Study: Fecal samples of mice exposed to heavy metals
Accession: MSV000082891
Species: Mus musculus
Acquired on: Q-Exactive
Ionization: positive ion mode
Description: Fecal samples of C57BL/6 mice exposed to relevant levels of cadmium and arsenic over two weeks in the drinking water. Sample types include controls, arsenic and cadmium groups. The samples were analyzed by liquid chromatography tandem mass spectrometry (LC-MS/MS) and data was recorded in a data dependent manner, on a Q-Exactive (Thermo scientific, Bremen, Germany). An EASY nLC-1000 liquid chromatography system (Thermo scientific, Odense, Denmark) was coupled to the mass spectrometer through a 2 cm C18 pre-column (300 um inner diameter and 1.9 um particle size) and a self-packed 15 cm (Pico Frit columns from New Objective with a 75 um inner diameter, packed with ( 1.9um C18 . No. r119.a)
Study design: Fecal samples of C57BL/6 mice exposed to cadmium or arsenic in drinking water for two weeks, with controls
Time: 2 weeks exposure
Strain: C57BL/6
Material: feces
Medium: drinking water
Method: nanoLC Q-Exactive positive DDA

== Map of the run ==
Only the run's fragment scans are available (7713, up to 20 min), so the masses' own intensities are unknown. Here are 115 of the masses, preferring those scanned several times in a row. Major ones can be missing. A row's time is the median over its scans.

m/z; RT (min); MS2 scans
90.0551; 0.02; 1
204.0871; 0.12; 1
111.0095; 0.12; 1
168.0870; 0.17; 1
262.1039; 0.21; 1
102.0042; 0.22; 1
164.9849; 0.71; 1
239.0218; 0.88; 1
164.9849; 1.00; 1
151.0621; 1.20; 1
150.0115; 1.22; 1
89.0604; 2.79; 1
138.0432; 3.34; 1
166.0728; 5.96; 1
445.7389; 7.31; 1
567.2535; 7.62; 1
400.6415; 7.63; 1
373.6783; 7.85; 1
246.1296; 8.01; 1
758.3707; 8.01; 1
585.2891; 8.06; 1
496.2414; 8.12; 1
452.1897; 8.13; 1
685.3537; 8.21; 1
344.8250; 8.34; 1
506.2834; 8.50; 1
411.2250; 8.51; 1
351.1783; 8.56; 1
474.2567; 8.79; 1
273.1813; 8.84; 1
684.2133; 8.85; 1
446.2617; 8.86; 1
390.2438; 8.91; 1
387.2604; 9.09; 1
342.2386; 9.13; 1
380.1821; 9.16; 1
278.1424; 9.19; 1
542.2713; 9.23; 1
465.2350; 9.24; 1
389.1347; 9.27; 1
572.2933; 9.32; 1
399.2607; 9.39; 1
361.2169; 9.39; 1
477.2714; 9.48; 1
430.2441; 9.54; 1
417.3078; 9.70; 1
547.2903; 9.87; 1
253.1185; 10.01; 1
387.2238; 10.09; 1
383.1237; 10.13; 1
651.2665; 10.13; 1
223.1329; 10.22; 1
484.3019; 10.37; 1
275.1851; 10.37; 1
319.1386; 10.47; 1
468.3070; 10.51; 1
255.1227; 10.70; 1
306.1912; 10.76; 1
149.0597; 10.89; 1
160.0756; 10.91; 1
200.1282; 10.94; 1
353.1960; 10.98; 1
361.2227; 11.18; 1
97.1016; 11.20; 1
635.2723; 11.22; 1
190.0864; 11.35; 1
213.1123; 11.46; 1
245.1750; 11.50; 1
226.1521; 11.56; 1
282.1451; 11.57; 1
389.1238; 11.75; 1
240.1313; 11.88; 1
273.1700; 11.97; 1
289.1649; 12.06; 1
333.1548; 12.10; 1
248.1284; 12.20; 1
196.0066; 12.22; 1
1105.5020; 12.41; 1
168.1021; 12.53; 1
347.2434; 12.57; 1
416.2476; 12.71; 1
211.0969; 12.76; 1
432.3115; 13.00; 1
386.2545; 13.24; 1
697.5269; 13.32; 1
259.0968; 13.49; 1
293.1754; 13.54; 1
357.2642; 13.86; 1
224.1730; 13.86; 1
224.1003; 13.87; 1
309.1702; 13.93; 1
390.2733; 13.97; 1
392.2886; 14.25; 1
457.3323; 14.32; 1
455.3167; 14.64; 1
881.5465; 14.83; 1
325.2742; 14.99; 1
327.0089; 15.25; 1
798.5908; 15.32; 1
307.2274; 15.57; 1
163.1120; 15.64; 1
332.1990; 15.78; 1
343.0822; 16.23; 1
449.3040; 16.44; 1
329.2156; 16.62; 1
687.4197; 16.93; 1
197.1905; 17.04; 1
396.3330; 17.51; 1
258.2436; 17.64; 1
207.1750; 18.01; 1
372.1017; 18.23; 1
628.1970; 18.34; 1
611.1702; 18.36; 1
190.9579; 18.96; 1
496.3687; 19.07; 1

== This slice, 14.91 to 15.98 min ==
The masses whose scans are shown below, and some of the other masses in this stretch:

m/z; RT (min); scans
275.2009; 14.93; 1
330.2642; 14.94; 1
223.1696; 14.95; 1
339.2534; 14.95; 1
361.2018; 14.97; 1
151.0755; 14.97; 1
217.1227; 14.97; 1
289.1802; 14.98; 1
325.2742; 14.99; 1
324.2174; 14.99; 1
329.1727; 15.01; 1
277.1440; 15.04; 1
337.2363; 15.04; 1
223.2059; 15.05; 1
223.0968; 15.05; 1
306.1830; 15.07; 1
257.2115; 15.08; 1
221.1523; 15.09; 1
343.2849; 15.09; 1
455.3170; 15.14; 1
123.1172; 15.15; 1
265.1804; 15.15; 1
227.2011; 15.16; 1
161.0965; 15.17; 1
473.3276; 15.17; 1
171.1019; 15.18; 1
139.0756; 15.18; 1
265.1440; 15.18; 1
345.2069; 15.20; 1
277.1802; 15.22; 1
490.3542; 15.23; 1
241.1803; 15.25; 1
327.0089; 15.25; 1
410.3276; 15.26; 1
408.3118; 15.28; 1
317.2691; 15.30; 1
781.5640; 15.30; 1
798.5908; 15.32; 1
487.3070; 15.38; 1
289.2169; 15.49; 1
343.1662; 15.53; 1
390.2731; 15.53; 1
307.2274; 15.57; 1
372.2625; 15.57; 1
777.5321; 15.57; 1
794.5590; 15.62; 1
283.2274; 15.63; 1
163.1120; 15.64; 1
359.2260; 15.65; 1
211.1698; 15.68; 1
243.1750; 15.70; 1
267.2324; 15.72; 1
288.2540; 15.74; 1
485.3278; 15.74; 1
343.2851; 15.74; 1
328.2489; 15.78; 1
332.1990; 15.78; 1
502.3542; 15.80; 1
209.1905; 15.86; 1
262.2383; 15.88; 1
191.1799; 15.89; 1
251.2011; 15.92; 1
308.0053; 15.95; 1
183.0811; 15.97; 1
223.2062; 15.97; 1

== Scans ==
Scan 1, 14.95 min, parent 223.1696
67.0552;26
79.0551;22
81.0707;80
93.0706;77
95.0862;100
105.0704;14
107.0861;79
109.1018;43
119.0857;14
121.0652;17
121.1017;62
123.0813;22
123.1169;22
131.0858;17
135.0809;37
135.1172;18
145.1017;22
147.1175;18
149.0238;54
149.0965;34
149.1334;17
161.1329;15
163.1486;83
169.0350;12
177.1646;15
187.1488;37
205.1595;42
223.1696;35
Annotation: The ion is C14H23O2+.
Assigned peaks:
- 67.0552 C5H7+
- 79.0551 C6H7+
- 81.0707 C6H9+
- 93.0706 C7H9+
- 95.0862 C7H11+
- 105.0704 C8H9+
- 107.0861 C8H11+
- 109.1018 C8H13+
- 119.0857 C9H11+
- 121.0652 C8H9O+
- 121.1017 C9H13+
- 123.0813 C8H11O+
- 123.1169 C9H15+
- 135.0809 C9H11O+ (loss of C5H12O)
- 135.1172 C10H15+ (loss of C4H8O2)
- 145.1017 C11H13+
- 147.1175 C11H15+ (loss of C3H8O2)
- 149.0965 C10H13O+ (loss of C4H10O)
- 149.1334 C11H17+ (loss of C3H6O2)
- 161.1329 C12H17+ (loss of C2H6O2)
- 163.1486 C12H19+ (loss of C2H4O2)
- 177.1646 C13H21+ (loss of CH2O2)
- 187.1488 C14H19+ (loss of 2 H2O)
- 205.1595 C14H21O+ (loss of H2O)
- 223.1696 precursor

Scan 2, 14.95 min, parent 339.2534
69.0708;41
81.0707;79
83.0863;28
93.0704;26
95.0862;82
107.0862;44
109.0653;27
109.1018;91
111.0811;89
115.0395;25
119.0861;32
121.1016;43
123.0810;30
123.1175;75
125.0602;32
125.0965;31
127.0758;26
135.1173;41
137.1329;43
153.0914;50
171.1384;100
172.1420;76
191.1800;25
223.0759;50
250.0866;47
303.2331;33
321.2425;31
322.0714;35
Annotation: C20H35O4+; most likely C20H34O4 as [M+H]+. No structure assigned.
Assigned peaks:
- 69.0708 C5H9+
- 81.0707 C6H9+
- 83.0863 C6H11+
- 93.0704 C7H9+
- 95.0862 C7H11+
- 107.0862 C8H11+
- 109.0653 C7H9O+
- 109.1018 C8H13+
- 111.0811 C7H11O+
- 115.0395 C5H7O3+
- 119.0861 C9H11+
- 121.1016 C9H13+
- 123.0810 C8H11O+
- 123.1175 C9H15+
- 125.0602 C7H9O2+
- 125.0965 C8H13O+
- 127.0758 C7H11O2+
- 135.1173 C10H15+
- 137.1329 C10H17+
- 153.0914 C9H13O2+
- 171.1384 C10H19O2+
- 191.1800 C14H23+
- 303.2331 C20H31O2+ (loss of 2 H2O)
- 321.2425 C20H33O3+ (loss of H2O)

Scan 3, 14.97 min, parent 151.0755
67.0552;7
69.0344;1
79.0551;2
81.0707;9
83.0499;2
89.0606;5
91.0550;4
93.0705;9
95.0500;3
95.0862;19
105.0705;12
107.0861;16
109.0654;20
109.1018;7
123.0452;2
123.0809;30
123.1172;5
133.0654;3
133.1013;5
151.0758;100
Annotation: The ion is C9H11O2+.
Assigned peaks:
- 67.0552 C5H7+ (loss of C4H4O2)
- 79.0551 C6H7+ (loss of C3H4O2)
- 81.0707 C6H9+ (loss of C3H2O2)
- 83.0499 C5H7O+ (loss of C4H4O)
- 91.0550 C7H7+ (loss of C2H4O2)
- 93.0705 C7H9+ (loss of C2H2O2)
- 95.0500 C6H7O+ (loss of C3H4O)
- 95.0862 C7H11+ (loss of C2O2)
- 105.0705 C8H9+ (loss of CH2O2)
- 107.0861 C8H11+ (loss of CO2)
- 109.0654 C7H9O+ (loss of C2H2O)
- 123.0452 C7H7O2+ (loss of C2H4)
- 123.0809 C8H11O+ (loss of CO)
- 133.0654 C9H9O+ (loss of H2O)
- 151.0758 precursor

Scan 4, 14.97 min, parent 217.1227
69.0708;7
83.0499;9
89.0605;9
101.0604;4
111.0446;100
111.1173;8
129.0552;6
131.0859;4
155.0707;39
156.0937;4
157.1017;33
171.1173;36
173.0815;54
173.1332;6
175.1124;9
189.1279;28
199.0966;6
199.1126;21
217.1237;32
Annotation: The ion is C14H17O2+.
Assigned peaks:
- 69.0708 C5H9+
- 83.0499 C5H7O+
- 101.0604 C5H9O2+
- 111.0446 C6H7O2+
- 157.1017 C12H13+ (loss of C2H4O2)
- 171.1173 C13H15+ (loss of CH2O2)
- 173.1332 C13H17+ (loss of CO2)
- 175.1124 C12H15O+ (loss of C2H2O)
- 189.1279 C13H17O+ (loss of CO)
- 199.1126 C14H15O+ (loss of H2O)
- 217.1237 precursor

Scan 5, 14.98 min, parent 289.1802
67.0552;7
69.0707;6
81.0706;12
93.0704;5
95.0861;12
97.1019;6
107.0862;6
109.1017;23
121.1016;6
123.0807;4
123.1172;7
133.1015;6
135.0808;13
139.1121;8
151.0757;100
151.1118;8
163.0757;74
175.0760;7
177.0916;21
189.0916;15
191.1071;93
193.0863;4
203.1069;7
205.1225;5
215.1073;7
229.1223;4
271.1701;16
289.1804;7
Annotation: The ion is C18H25O3+.
Assigned peaks:
- 67.0552 C5H7+
- 69.0707 C5H9+
- 81.0706 C6H9+
- 93.0704 C7H9+
- 95.0861 C7H11+
- 97.1019 C7H13+
- 107.0862 C8H11+
- 109.1017 C8H13+
- 121.1016 C9H13+
- 123.1172 C9H15+
- 133.1015 C10H13+
- 135.0808 C9H11O+
- 139.1121 C9H15O+
- 151.0757 C9H11O2+
- 151.1118 C10H15O+
- 163.0757 C10H11O2+
- 175.0760 C11H11O2+
- 177.0916 C11H13O2+
- 189.0916 C12H13O2+
- 191.1071 C12H15O2+ (loss of C6H10O)
- 193.0863 C11H13O3+ (loss of C7H12)
- 203.1069 C13H15O2+ (loss of C5H10O)
- 205.1225 C13H17O2+ (loss of C5H8O)
- 215.1073 C14H15O2+ (loss of C4H10O)
- 271.1701 C18H23O2+ (loss of H2O)
- 289.1804 precursor

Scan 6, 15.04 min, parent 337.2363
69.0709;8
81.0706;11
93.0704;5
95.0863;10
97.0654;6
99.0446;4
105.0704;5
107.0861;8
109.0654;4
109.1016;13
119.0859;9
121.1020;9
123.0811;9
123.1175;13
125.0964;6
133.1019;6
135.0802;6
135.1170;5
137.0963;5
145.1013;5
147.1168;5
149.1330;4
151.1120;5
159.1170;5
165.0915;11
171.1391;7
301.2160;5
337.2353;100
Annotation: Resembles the [M+H-H2O]+ spectrum of FA 18:3;O2 (m/z 293.2111); the precursor differs by +C2H4O. That gives C20H33O4+. The link is tentative.
Assigned peaks:
- 69.0709 C5H9+
- 81.0706 C6H9+
- 93.0704 C7H9+
- 95.0863 C7H11+
- 97.0654 C6H9O+
- 99.0446 C5H7O2+
- 105.0704 C8H9+
- 107.0861 C8H11+
- 109.0654 C7H9O+
- 109.1016 C8H13+
- 119.0859 C9H11+
- 121.1020 C9H13+
- 123.0811 C8H11O+
- 123.1175 C9H15+
- 125.0964 C8H13O+
- 133.1019 C10H13+
- 135.0802 C9H11O+
- 135.1170 C10H15+
- 137.0963 C9H13O+
- 145.1013 C11H13+
- 147.1168 C11H15+
- 151.1120 C10H15O+
- 159.1170 C12H15+
- 165.0915 C10H13O2+
- 337.2353 precursor

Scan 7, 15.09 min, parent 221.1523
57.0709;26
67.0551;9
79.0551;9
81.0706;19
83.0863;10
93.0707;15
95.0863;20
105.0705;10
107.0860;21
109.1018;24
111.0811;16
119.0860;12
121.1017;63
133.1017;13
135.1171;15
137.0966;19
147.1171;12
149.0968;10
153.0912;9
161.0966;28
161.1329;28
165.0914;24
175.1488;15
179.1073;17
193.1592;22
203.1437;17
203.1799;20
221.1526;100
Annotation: The ion is C12H22NaO2+.
Assigned peaks:
- 57.0709 C4H9+
- 67.0551 C5H7+
- 79.0551 C6H7+
- 81.0706 C6H9+
- 83.0863 C6H11+
- 93.0707 C7H9+
- 95.0863 C7H11+
- 105.0705 C8H9+
- 107.0860 C8H11+
- 109.1018 C8H13+
- 111.0811 C7H11O+
- 119.0860 C9H11+
- 121.1017 C9H13+
- 133.1017 C10H13+
- 135.1171 C10H15+
- 137.0966 C9H13O+
- 147.1171 C11H15+
- 161.1329 C12H17+
- 221.1526 precursor

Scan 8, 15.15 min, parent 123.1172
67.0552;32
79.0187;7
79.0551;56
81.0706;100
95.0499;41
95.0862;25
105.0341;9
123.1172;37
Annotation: The ion is C9H15+.
Assigned peaks:
- 67.0552 C5H7+ (loss of C4H8)
- 79.0551 C6H7+ (loss of C3H8)
- 81.0706 C6H9+ (loss of C3H6)
- 95.0862 C7H11+ (loss of C2H4)
- 123.1172 precursor

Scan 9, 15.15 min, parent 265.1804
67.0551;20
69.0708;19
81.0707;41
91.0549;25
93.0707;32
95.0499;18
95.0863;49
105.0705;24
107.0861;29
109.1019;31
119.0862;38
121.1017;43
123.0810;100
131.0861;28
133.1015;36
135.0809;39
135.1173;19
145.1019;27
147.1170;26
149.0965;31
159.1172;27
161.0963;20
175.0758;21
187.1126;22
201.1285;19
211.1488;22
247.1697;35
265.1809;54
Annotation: The ion is C16H25O3+.
Assigned peaks:
- 67.0551 C5H7+
- 69.0708 C5H9+
- 81.0707 C6H9+
- 91.0549 C7H7+
- 93.0707 C7H9+
- 95.0499 C6H7O+
- 95.0863 C7H11+
- 105.0705 C8H9+
- 107.0861 C8H11+
- 109.1019 C8H13+
- 119.0862 C9H11+
- 121.1017 C9H13+
- 123.0810 C8H11O+
- 131.0861 C10H11+
- 133.1015 C10H13+
- 135.0809 C9H11O+
- 135.1173 C10H15+
- 145.1019 C11H13+
- 147.1170 C11H15+
- 149.0965 C10H13O+
- 159.1172 C12H15+
- 161.0963 C11H13O+
- 187.1126 C13H15O+
- 201.1285 C14H17O+
- 211.1488 C16H19+ (loss of 3 H2O)
- 247.1697 C16H23O2+ (loss of H2O)
- 265.1809 precursor

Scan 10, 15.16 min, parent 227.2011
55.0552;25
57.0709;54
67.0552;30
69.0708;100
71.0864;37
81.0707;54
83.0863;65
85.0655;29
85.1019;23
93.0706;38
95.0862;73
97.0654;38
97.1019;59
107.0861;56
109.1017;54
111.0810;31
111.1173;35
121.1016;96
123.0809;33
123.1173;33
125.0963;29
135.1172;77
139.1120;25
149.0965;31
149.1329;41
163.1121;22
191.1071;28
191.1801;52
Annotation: C14H27O2+; most likely C14H26O2 as [M+H]+. No structure assigned. Likely class: Fatty Acyls.
Assigned peaks:
- 55.0552 C4H7+
- 57.0709 C4H9+
- 67.0552 C5H7+
- 69.0708 C5H9+
- 71.0864 C5H11+
- 81.0707 C6H9+
- 83.0863 C6H11+
- 85.0655 C5H9O+
- 85.1019 C6H13+
- 93.0706 C7H9+
- 95.0862 C7H11+
- 97.0654 C6H9O+
- 97.1019 C7H13+
- 107.0861 C8H11+
- 109.1017 C8H13+
- 111.0810 C7H11O+
- 111.1173 C8H15+
- 121.1016 C9H13+
- 123.0809 C8H11O+
- 123.1173 C9H15+
- 125.0963 C8H13O+
- 139.1120 C9H15O+ (loss of C5H12O)
- 149.1329 C11H17+
- 191.1801 C14H23+ (loss of 2 H2O)

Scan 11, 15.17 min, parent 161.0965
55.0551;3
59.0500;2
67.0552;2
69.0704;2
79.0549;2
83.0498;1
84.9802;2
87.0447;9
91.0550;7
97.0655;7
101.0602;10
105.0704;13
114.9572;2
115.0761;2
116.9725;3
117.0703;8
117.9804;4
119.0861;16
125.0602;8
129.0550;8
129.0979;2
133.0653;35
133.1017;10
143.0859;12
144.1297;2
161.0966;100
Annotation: The ion is C11H13O+.
Assigned peaks:
- 55.0551 C4H7+
- 59.0500 C3H7O+
- 67.0552 C5H7+ (loss of C6H6O)
- 69.0704 C5H9+ (loss of C6H4O)
- 79.0549 C6H7+ (loss of C5H6O)
- 91.0550 C7H7+ (loss of C4H6O)
- 97.0655 C6H9O+ (loss of C5H4)
- 105.0704 C8H9+ (loss of C3H4O)
- 117.0703 C9H9+ (loss of C2H4O)
- 119.0861 C9H11+ (loss of C2H2O)
- 133.0653 C9H9O+ (loss of C2H4)
- 133.1017 C10H13+ (loss of CO)
- 143.0859 C11H11+ (loss of H2O)
- 161.0966 precursor

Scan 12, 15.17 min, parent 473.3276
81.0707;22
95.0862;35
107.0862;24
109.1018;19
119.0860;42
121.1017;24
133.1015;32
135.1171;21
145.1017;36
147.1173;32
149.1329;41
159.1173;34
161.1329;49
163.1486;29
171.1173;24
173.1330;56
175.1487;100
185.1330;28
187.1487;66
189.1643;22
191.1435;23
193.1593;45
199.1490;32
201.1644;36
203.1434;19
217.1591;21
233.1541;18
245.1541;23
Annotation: C29H45O5+; most likely C29H44O5 as [M+H]+. No structure assigned.
Assigned peaks:
- 81.0707 C6H9+
- 95.0862 C7H11+
- 107.0862 C8H11+
- 109.1018 C8H13+
- 119.0860 C9H11+
- 121.1017 C9H13+
- 133.1015 C10H13+
- 135.1171 C10H15+
- 145.1017 C11H13+
- 147.1173 C11H15+
- 149.1329 C11H17+
- 159.1173 C12H15+
- 161.1329 C12H17+
- 163.1486 C12H19+
- 171.1173 C13H15+
- 173.1330 C13H17+
- 175.1487 C13H19+
- 185.1330 C14H17+
- 187.1487 C14H19+
- 189.1643 C14H21+
- 191.1435 C13H19O+
- 193.1593 C13H21O+
- 199.1490 C15H19+
- 201.1644 C15H21+
- 203.1434 C14H19O+
- 217.1591 C15H21O+
- 233.1541 C15H21O2+
- 245.1541 C16H21O2+

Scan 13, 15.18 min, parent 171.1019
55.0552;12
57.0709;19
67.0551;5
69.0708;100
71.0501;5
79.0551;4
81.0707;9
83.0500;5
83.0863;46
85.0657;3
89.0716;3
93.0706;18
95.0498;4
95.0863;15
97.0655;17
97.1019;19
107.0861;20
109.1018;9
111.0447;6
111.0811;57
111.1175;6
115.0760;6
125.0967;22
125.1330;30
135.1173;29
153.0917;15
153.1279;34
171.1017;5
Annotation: C9H15O3+; most likely C9H14O3 as [M+H]+. No structure assigned.
Ranked candidates for C9H14O3 [M+H]+:
- 4-hydroxybut-2-enyl 2-methylbut-2-enoate, CC=C(C)C(=O)OCC=CCO: 18%
- [(Z)-hex-2-enyl] 2-oxopropanoate, CCCC=CCOC(=O)C(C)=O: 4%
- something else: 78%
Assigned peaks:
- 55.0552 C4H7+
- 57.0709 C4H9+
- 67.0551 C5H7+
- 69.0708 C5H9+
- 71.0501 C4H7O+
- 81.0707 C6H9+ (loss of C3H6O3)
- 83.0500 C5H7O+ (loss of C4H8O2)
- 83.0863 C6H11+ (loss of C3H4O3)
- 93.0706 C7H9+ (loss of C2H6O3)
- 95.0863 C7H11+ (loss of C2H4O3)
- 97.0655 C6H9O+ (loss of C3H6O2)
- 97.1019 C7H13+ (loss of C2H2O3)
- 107.0861 C8H11+ (loss of CH2O2 + H2O)
- 109.1018 C8H13+ (loss of CH2O3)
- 111.0447 C6H7O2+ (loss of C3H8O)
- 111.0811 C7H11O+ (loss of C2H4O2)
- 115.0760 C6H11O2+ (loss of C3H4O)
- 125.0967 C8H13O+ (loss of CH2O2)
- 153.0917 C9H13O2+ (loss of H2O)
- 171.1017 precursor

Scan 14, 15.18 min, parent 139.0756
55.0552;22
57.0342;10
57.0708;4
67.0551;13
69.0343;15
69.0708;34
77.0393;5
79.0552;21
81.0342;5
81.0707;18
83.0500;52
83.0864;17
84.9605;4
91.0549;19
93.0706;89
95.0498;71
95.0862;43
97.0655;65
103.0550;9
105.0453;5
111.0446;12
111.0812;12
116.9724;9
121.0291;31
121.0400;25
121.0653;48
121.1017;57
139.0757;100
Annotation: The ion is C8H11O2+.
Assigned peaks:
- 55.0552 C4H7+ (loss of C4H4O2)
- 57.0342 C3H5O+ (loss of C5H6O)
- 57.0708 C4H9+ (loss of C4H2O2)
- 67.0551 C5H7+ (loss of C3H4O2)
- 69.0343 C4H5O+ (loss of C4H6O)
- 69.0708 C5H9+ (loss of C3H2O2)
- 77.0393 C6H5+ (loss of C2H6O2)
- 79.0552 C6H7+ (loss of C2H4O2)
- 81.0342 C5H5O+ (loss of C3H6O)
- 81.0707 C6H9+ (loss of C2H2O2)
- 83.0500 C5H7O+ (loss of C3H4O)
- 83.0864 C6H11+ (loss of C2O2)
- 91.0549 C7H7+ (loss of CH4O2)
- 93.0706 C7H9+ (loss of CH2O2)
- 95.0498 C6H7O+ (loss of C2H4O)
- 95.0862 C7H11+ (loss of CO2)
- 97.0655 C6H9O+ (loss of C2H2O)
- 103.0550 C8H7+ (loss of 2 H2O)
- 111.0446 C6H7O2+ (loss of C2H4)
- 111.0812 C7H11O+ (loss of CO)
- 121.0653 C8H9O+ (loss of H2O)
- 139.0757 precursor

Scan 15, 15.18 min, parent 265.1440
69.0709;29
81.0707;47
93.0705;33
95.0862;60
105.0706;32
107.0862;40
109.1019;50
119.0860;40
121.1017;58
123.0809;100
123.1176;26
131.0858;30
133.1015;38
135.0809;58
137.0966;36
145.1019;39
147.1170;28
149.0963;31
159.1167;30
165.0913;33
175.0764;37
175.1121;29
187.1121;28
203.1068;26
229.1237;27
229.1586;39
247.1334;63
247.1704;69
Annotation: The ion is C15H21O4+.
Assigned peaks:
- 69.0709 C5H9+
- 81.0707 C6H9+
- 93.0705 C7H9+
- 95.0862 C7H11+
- 105.0706 C8H9+
- 107.0862 C8H11+
- 109.1019 C8H13+
- 119.0860 C9H11+
- 121.1017 C9H13+
- 123.0809 C8H11O+
- 123.1176 C9H15+
- 131.0858 C10H11+
- 133.1015 C10H13+
- 135.0809 C9H11O+
- 137.0966 C9H13O+
- 145.1019 C11H13+
- 147.1170 C11H15+
- 149.0963 C10H13O+
- 159.1167 C12H15+
- 165.0913 C10H13O2+
- 175.0764 C11H11O2+ (loss of C4H10O2)
- 175.1121 C12H15O+ (loss of C3H6O3)
- 187.1121 C13H15O+ (loss of C2H6O3)
- 203.1068 C13H15O2+ (loss of C2H6O2)
- 229.1237 C15H17O2+ (loss of 2 H2O)
- 247.1334 C15H19O3+ (loss of H2O)

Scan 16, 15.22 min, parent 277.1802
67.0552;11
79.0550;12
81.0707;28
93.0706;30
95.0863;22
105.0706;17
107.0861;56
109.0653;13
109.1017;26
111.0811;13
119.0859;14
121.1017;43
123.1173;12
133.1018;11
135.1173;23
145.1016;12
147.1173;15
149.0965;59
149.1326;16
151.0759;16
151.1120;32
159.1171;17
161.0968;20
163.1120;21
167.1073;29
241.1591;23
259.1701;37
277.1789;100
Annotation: Level 3: related to the [M+H]+ ion of Nootkatone, C=C(C)C1CCC2=CC(=O)CC(C)C2(C)C1, with +C2H2O2 (+58.0055 Da). So [M+H]+ of C17H24O3. Treat the relationship as a lead only.
Assigned peaks:
- 67.0552 C5H7+
- 79.0550 C6H7+
- 81.0707 C6H9+
- 93.0706 C7H9+
- 95.0863 C7H11+
- 105.0706 C8H9+
- 107.0861 C8H11+
- 109.0653 C7H9O+
- 109.1017 C8H13+
- 111.0811 C7H11O+
- 119.0859 C9H11+
- 121.1017 C9H13+
- 123.1173 C9H15+
- 133.1018 C10H13+
- 135.1173 C10H15+
- 145.1016 C11H13+
- 147.1173 C11H15+
- 149.0965 C10H13O+
- 149.1326 C11H17+
- 151.0759 C9H11O2+
- 151.1120 C10H15O+
- 159.1171 C12H15+
- 163.1120 C11H15O+
- 167.1073 C10H15O2+
- 259.1701 C17H23O2+ (loss of H2O)
- 277.1789 precursor

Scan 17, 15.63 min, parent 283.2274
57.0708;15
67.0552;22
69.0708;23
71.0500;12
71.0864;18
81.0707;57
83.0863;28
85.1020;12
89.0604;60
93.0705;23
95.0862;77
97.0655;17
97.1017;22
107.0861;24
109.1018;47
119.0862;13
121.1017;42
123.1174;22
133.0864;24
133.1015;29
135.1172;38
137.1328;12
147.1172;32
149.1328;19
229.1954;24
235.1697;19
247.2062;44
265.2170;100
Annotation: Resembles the [M+H-H2O]+ spectrum of 8-hydroxy-8-(3-octyloxiran-2-yl)octanoic acid (CCCCCCCCC1OC1C(O)CCCCCCC(=O)O, m/z 297.2424); the precursor differs by -CH2. That gives C17H31O3+. The link is tentative.
Assigned peaks:
- 57.0708 C4H9+
- 67.0552 C5H7+
- 69.0708 C5H9+
- 71.0500 C4H7O+
- 71.0864 C5H11+
- 81.0707 C6H9+
- 83.0863 C6H11+
- 85.1020 C6H13+
- 93.0705 C7H9+
- 95.0862 C7H11+
- 97.0655 C6H9O+
- 97.1017 C7H13+
- 107.0861 C8H11+
- 109.1018 C8H13+
- 119.0862 C9H11+
- 121.1017 C9H13+
- 123.1174 C9H15+
- 133.1015 C10H13+
- 135.1172 C10H15+
- 137.1328 C10H17+
- 147.1172 C11H15+
- 149.1328 C11H17+
- 229.1954 C17H25+ (loss of 3 H2O)
- 247.2062 C17H27O+ (loss of 2 H2O)
- 265.2170 C17H29O2+ (loss of H2O)

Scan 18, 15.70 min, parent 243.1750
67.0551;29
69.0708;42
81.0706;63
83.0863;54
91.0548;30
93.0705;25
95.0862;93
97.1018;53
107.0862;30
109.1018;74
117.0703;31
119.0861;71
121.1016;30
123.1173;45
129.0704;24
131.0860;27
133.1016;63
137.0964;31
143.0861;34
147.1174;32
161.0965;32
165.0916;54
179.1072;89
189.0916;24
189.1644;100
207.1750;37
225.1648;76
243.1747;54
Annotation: The ion is C17H23O+.
Assigned peaks:
- 67.0551 C5H7+
- 69.0708 C5H9+
- 81.0706 C6H9+
- 83.0863 C6H11+
- 91.0548 C7H7+
- 93.0705 C7H9+
- 95.0862 C7H11+
- 97.1018 C7H13+
- 107.0862 C8H11+
- 109.1018 C8H13+
- 117.0703 C9H9+
- 119.0861 C9H11+
- 121.1016 C9H13+
- 123.1173 C9H15+
- 129.0704 C10H9+
- 131.0860 C10H11+
- 133.1016 C10H13+
- 137.0964 C9H13O+
- 143.0861 C11H11+
- 147.1174 C11H15+ (loss of C6H8O)
- 161.0965 C11H13O+ (loss of C6H10)
- 189.1644 C14H21+ (loss of C3H2O)
- 225.1648 C17H21+ (loss of H2O)
- 243.1747 precursor

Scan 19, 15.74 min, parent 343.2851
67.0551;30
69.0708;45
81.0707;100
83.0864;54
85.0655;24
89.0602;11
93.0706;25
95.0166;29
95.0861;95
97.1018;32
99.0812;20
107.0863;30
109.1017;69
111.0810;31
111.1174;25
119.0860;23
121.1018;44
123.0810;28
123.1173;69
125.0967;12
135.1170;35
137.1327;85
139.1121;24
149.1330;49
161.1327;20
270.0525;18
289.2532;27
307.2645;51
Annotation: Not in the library, but it fragments like FA 18:1;O2 offset by +28.0313 = +C2H4. Ion C20H39O4+, neutral C20H38O4. The scaffold is a hypothesis.
Assigned peaks:
- 67.0551 C5H7+
- 69.0708 C5H9+
- 81.0707 C6H9+
- 83.0864 C6H11+
- 85.0655 C5H9O+
- 93.0706 C7H9+
- 95.0861 C7H11+
- 97.1018 C7H13+
- 99.0812 C6H11O+
- 107.0863 C8H11+
- 109.1017 C8H13+
- 111.0810 C7H11O+
- 111.1174 C8H15+
- 119.0860 C9H11+
- 121.1018 C9H13+
- 123.1173 C9H15+
- 125.0967 C8H13O+
- 135.1170 C10H15+
- 137.1327 C10H17+
- 139.1121 C9H15O+
- 149.1330 C11H17+
- 289.2532 C20H33O+ (loss of 3 H2O)
- 307.2645 C20H35O2+ (loss of 2 H2O)

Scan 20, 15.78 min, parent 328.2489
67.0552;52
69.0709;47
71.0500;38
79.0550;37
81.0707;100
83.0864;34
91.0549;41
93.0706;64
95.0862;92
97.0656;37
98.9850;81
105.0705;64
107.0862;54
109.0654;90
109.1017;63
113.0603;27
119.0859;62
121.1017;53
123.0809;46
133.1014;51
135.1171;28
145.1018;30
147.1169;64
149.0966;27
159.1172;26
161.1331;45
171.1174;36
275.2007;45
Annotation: C18H34NO4+; most likely C18H30O4 as [M+NH4]+. No structure assigned.
Assigned peaks:
- 67.0552 C5H7+
- 69.0709 C5H9+
- 71.0500 C4H7O+
- 79.0550 C6H7+
- 81.0707 C6H9+
- 83.0864 C6H11+
- 91.0549 C7H7+
- 93.0706 C7H9+
- 95.0862 C7H11+
- 97.0656 C6H9O+
- 105.0705 C8H9+
- 107.0862 C8H11+
- 109.0654 C7H9O+
- 109.1017 C8H13+
- 113.0603 C6H9O2+
- 119.0859 C9H11+
- 121.1017 C9H13+
- 123.0809 C8H11O+
- 133.1014 C10H13+
- 135.1171 C10H15+
- 145.1018 C11H13+
- 147.1169 C11H15+
- 149.0966 C10H13O+
- 159.1172 C12H15+
- 161.1331 C12H17+
- 171.1174 C13H15+
- 275.2007 C18H27O2+ (loss of 2 H2O + NH3)

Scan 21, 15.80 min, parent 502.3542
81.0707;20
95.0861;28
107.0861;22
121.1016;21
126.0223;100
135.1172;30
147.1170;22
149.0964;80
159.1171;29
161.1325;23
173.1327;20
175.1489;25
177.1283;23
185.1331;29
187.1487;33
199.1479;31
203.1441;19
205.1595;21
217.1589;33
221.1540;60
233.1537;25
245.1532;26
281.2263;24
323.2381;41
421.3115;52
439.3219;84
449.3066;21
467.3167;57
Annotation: C30H48NO5+; most likely C30H44O5 as [M+NH4]+. No structure assigned. Likely class: Prenol lipids.
Assigned peaks:
- 81.0707 C6H9+
- 95.0861 C7H11+
- 107.0861 C8H11+
- 121.1016 C9H13+
- 135.1172 C10H15+
- 147.1170 C11H15+
- 149.0964 C10H13O+
- 159.1171 C12H15+
- 161.1325 C12H17+
- 173.1327 C13H17+
- 175.1489 C13H19+
- 177.1283 C12H17O+
- 185.1331 C14H17+
- 187.1487 C14H19+
- 203.1441 C14H19O+
- 205.1595 C14H21O+
- 217.1589 C15H21O+
- 221.1540 C14H21O2+
- 233.1537 C15H21O2+
- 323.2381 C23H31O+
- 421.3115 C29H41O2+
- 439.3219 C29H43O3+ (loss of CH5NO2)
- 449.3066 C30H41O3+ (loss of 2 H2O + NH3)
- 467.3167 C30H43O4+ (loss of H2O + NH3)

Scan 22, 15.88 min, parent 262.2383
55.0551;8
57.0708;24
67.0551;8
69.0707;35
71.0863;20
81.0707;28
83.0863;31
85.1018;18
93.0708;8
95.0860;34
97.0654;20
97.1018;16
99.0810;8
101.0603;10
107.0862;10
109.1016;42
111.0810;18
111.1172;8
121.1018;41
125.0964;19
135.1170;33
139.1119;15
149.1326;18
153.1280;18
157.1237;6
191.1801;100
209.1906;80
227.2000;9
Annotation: C14H32NO3+; most likely C14H28O3 as [M+NH4]+. No structure assigned. Likely class: Fatty Acyls.
Assigned peaks:
- 55.0551 C4H7+
- 57.0708 C4H9+
- 67.0551 C5H7+
- 69.0707 C5H9+
- 71.0863 C5H11+
- 81.0707 C6H9+
- 83.0863 C6H11+
- 85.1018 C6H13+
- 93.0708 C7H9+
- 95.0860 C7H11+
- 97.0654 C6H9O+
- 97.1018 C7H13+
- 99.0810 C6H11O+
- 101.0603 C5H9O2+
- 107.0862 C8H11+
- 109.1016 C8H13+
- 111.0810 C7H11O+
- 111.1172 C8H15+
- 121.1018 C9H13+
- 125.0964 C8H13O+
- 135.1170 C10H15+
- 139.1119 C9H15O+
- 149.1326 C11H17+
- 191.1801 C14H23+
- 209.1906 C14H25O+ (loss of 2 H2O + NH3)

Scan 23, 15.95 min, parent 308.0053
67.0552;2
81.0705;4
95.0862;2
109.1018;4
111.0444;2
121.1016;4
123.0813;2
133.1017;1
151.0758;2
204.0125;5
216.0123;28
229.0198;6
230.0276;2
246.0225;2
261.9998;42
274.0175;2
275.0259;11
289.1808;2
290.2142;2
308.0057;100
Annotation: C13H10NO4S2+; most likely C13H9NO4S2 as [M+H]+. No structure assigned.
Assigned peaks:
- 204.0125 C10H6NO2S+
- 216.0123 C11H6NO2S+ (loss of C2H4O2S)
- 229.0198 C12H7NO2S+•
- 230.0276 C12H8NO2S+ (loss of CH2O2S)
- 246.0225 C12H8NO3S+ (loss of CH2OS)
- 261.9998 C12H8NO2S2+ (loss of CH2O2)
- 274.0175 C13H8NO4S+ (loss of H2S)
- 275.0259 C13H9NO4S+•
- 308.0057 precursor

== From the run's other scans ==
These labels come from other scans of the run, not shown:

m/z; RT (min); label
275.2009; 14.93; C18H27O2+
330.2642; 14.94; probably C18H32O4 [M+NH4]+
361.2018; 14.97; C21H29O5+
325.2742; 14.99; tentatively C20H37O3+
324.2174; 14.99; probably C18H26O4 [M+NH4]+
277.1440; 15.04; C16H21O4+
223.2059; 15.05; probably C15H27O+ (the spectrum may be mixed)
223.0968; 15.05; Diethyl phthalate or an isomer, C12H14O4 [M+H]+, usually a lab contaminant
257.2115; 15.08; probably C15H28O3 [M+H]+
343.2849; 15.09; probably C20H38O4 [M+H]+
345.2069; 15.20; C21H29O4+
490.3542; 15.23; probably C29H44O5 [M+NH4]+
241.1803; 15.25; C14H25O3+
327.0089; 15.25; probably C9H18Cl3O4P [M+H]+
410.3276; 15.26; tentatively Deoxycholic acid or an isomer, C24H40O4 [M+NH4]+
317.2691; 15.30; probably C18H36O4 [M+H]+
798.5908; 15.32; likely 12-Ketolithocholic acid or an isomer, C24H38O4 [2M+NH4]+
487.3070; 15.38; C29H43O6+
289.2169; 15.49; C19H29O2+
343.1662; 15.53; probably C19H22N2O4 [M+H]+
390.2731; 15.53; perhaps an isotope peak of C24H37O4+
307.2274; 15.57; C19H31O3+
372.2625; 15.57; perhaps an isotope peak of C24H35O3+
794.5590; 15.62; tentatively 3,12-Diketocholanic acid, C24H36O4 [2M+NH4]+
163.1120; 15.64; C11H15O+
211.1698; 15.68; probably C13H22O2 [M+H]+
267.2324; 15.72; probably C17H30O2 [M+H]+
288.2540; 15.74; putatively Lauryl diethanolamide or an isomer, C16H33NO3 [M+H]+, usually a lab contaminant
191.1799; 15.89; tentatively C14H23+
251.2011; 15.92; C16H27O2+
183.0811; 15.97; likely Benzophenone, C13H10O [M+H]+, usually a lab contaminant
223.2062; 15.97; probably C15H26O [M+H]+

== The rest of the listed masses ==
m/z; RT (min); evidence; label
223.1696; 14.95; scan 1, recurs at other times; C14H23O2+ (perhaps background, or a peak's tail)
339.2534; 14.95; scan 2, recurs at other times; probably C20H34O4 [M+H]+ (perhaps background, or a peak's tail)
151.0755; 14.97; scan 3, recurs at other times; C9H11O2+ (perhaps background, or a peak's tail)
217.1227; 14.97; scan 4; C14H17O2+
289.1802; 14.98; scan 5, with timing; probably [M+H-H2O]+ of the molecule that gives 324.2174 (C18H26O4)
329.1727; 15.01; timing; probably [M+Na]+ of the molecule that gives 324.2174 (C18H26O4)
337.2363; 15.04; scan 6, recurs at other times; C20H33O4+ (perhaps background, or a peak's tail)
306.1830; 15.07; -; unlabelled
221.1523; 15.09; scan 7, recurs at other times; C12H22NaO2+ (perhaps background, or a peak's tail)
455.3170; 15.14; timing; probably [M+H-H2O]+ of the molecule that gives 490.3542 (C29H44O5)
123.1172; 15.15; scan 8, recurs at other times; C9H15+ (perhaps background, or a peak's tail)
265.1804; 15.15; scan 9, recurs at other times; C16H25O3+ (perhaps background, or a peak's tail)
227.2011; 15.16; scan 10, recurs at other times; probably C14H26O2 [M+H]+ (perhaps background, or a peak's tail)
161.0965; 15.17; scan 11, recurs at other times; C11H13O+ (perhaps background, or a peak's tail)
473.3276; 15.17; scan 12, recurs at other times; probably C29H44O5 [M+H]+ (perhaps background, or a peak's tail)
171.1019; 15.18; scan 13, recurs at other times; probably C9H14O3 [M+H]+ (perhaps background, or a peak's tail)
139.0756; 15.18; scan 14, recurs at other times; C8H11O2+ (perhaps background, or a peak's tail)
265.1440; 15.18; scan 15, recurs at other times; C15H21O4+ (perhaps background, or a peak's tail)
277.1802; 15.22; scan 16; probably C17H24O3 [M+H]+
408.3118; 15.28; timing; probably [M+NH4]+ of the molecule that gives 798.5908 (likely 12-Ketolithocholic acid or an isomer)
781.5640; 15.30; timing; probably [2M+H]+ of the molecule that gives 798.5908 (likely 12-Ketolithocholic acid or an isomer)
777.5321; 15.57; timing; probably [2M+H]+ of the molecule that gives 794.5590 (tentatively 3,12-Diketocholanic acid)
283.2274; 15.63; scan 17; C17H31O3+
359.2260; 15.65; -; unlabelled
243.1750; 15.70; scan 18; C17H23O+
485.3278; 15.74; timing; probably [M+H]+ of the molecule that gives 502.3542 (C30H44O5)
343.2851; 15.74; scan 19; C20H39O4+
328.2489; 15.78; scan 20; probably C18H30O4 [M+NH4]+
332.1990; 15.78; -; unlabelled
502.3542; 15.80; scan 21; probably C30H44O5 [M+NH4]+
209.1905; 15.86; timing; probably [M+H-2H2O]+ of the molecule that gives 262.2383 (C14H28O3)
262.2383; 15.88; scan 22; probably C14H28O3 [M+NH4]+
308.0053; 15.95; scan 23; probably C13H9NO4S2 [M+H]+

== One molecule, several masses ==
- At 14.99 min, 3 masses probably come from one molecule, C18H26O4: 324.2174 [M+NH4]+, 329.1727 [M+Na]+ and 289.1802 [M+H-H2O]+.
- At 15.23 min, 2 masses probably come from one molecule, C29H44O5: 490.3542 [M+NH4]+ and 455.3170 [M+H-H2O]+.
- At 15.32 min, 3 masses probably come from one molecule, likely 12-Ketolithocholic acid or an isomer (C24H38O4): 798.5908 [2M+NH4]+, 408.3118 [M+NH4]+ and 781.5640 [2M+H]+.
- At 15.62 min, 2 masses probably come from one molecule, tentatively 3,12-Diketocholanic acid (C24H36O4): 794.5590 [2M+NH4]+ and 777.5321 [2M+H]+.
- At 15.80 min, 2 masses probably come from one molecule, C30H44O5: 502.3542 [M+NH4]+ and 485.3278 [M+H]+.
- At 15.88 min, 2 masses probably come from one molecule, C14H28O3: 262.2383 [M+NH4]+ and 209.1905 [M+H-2H2O]+.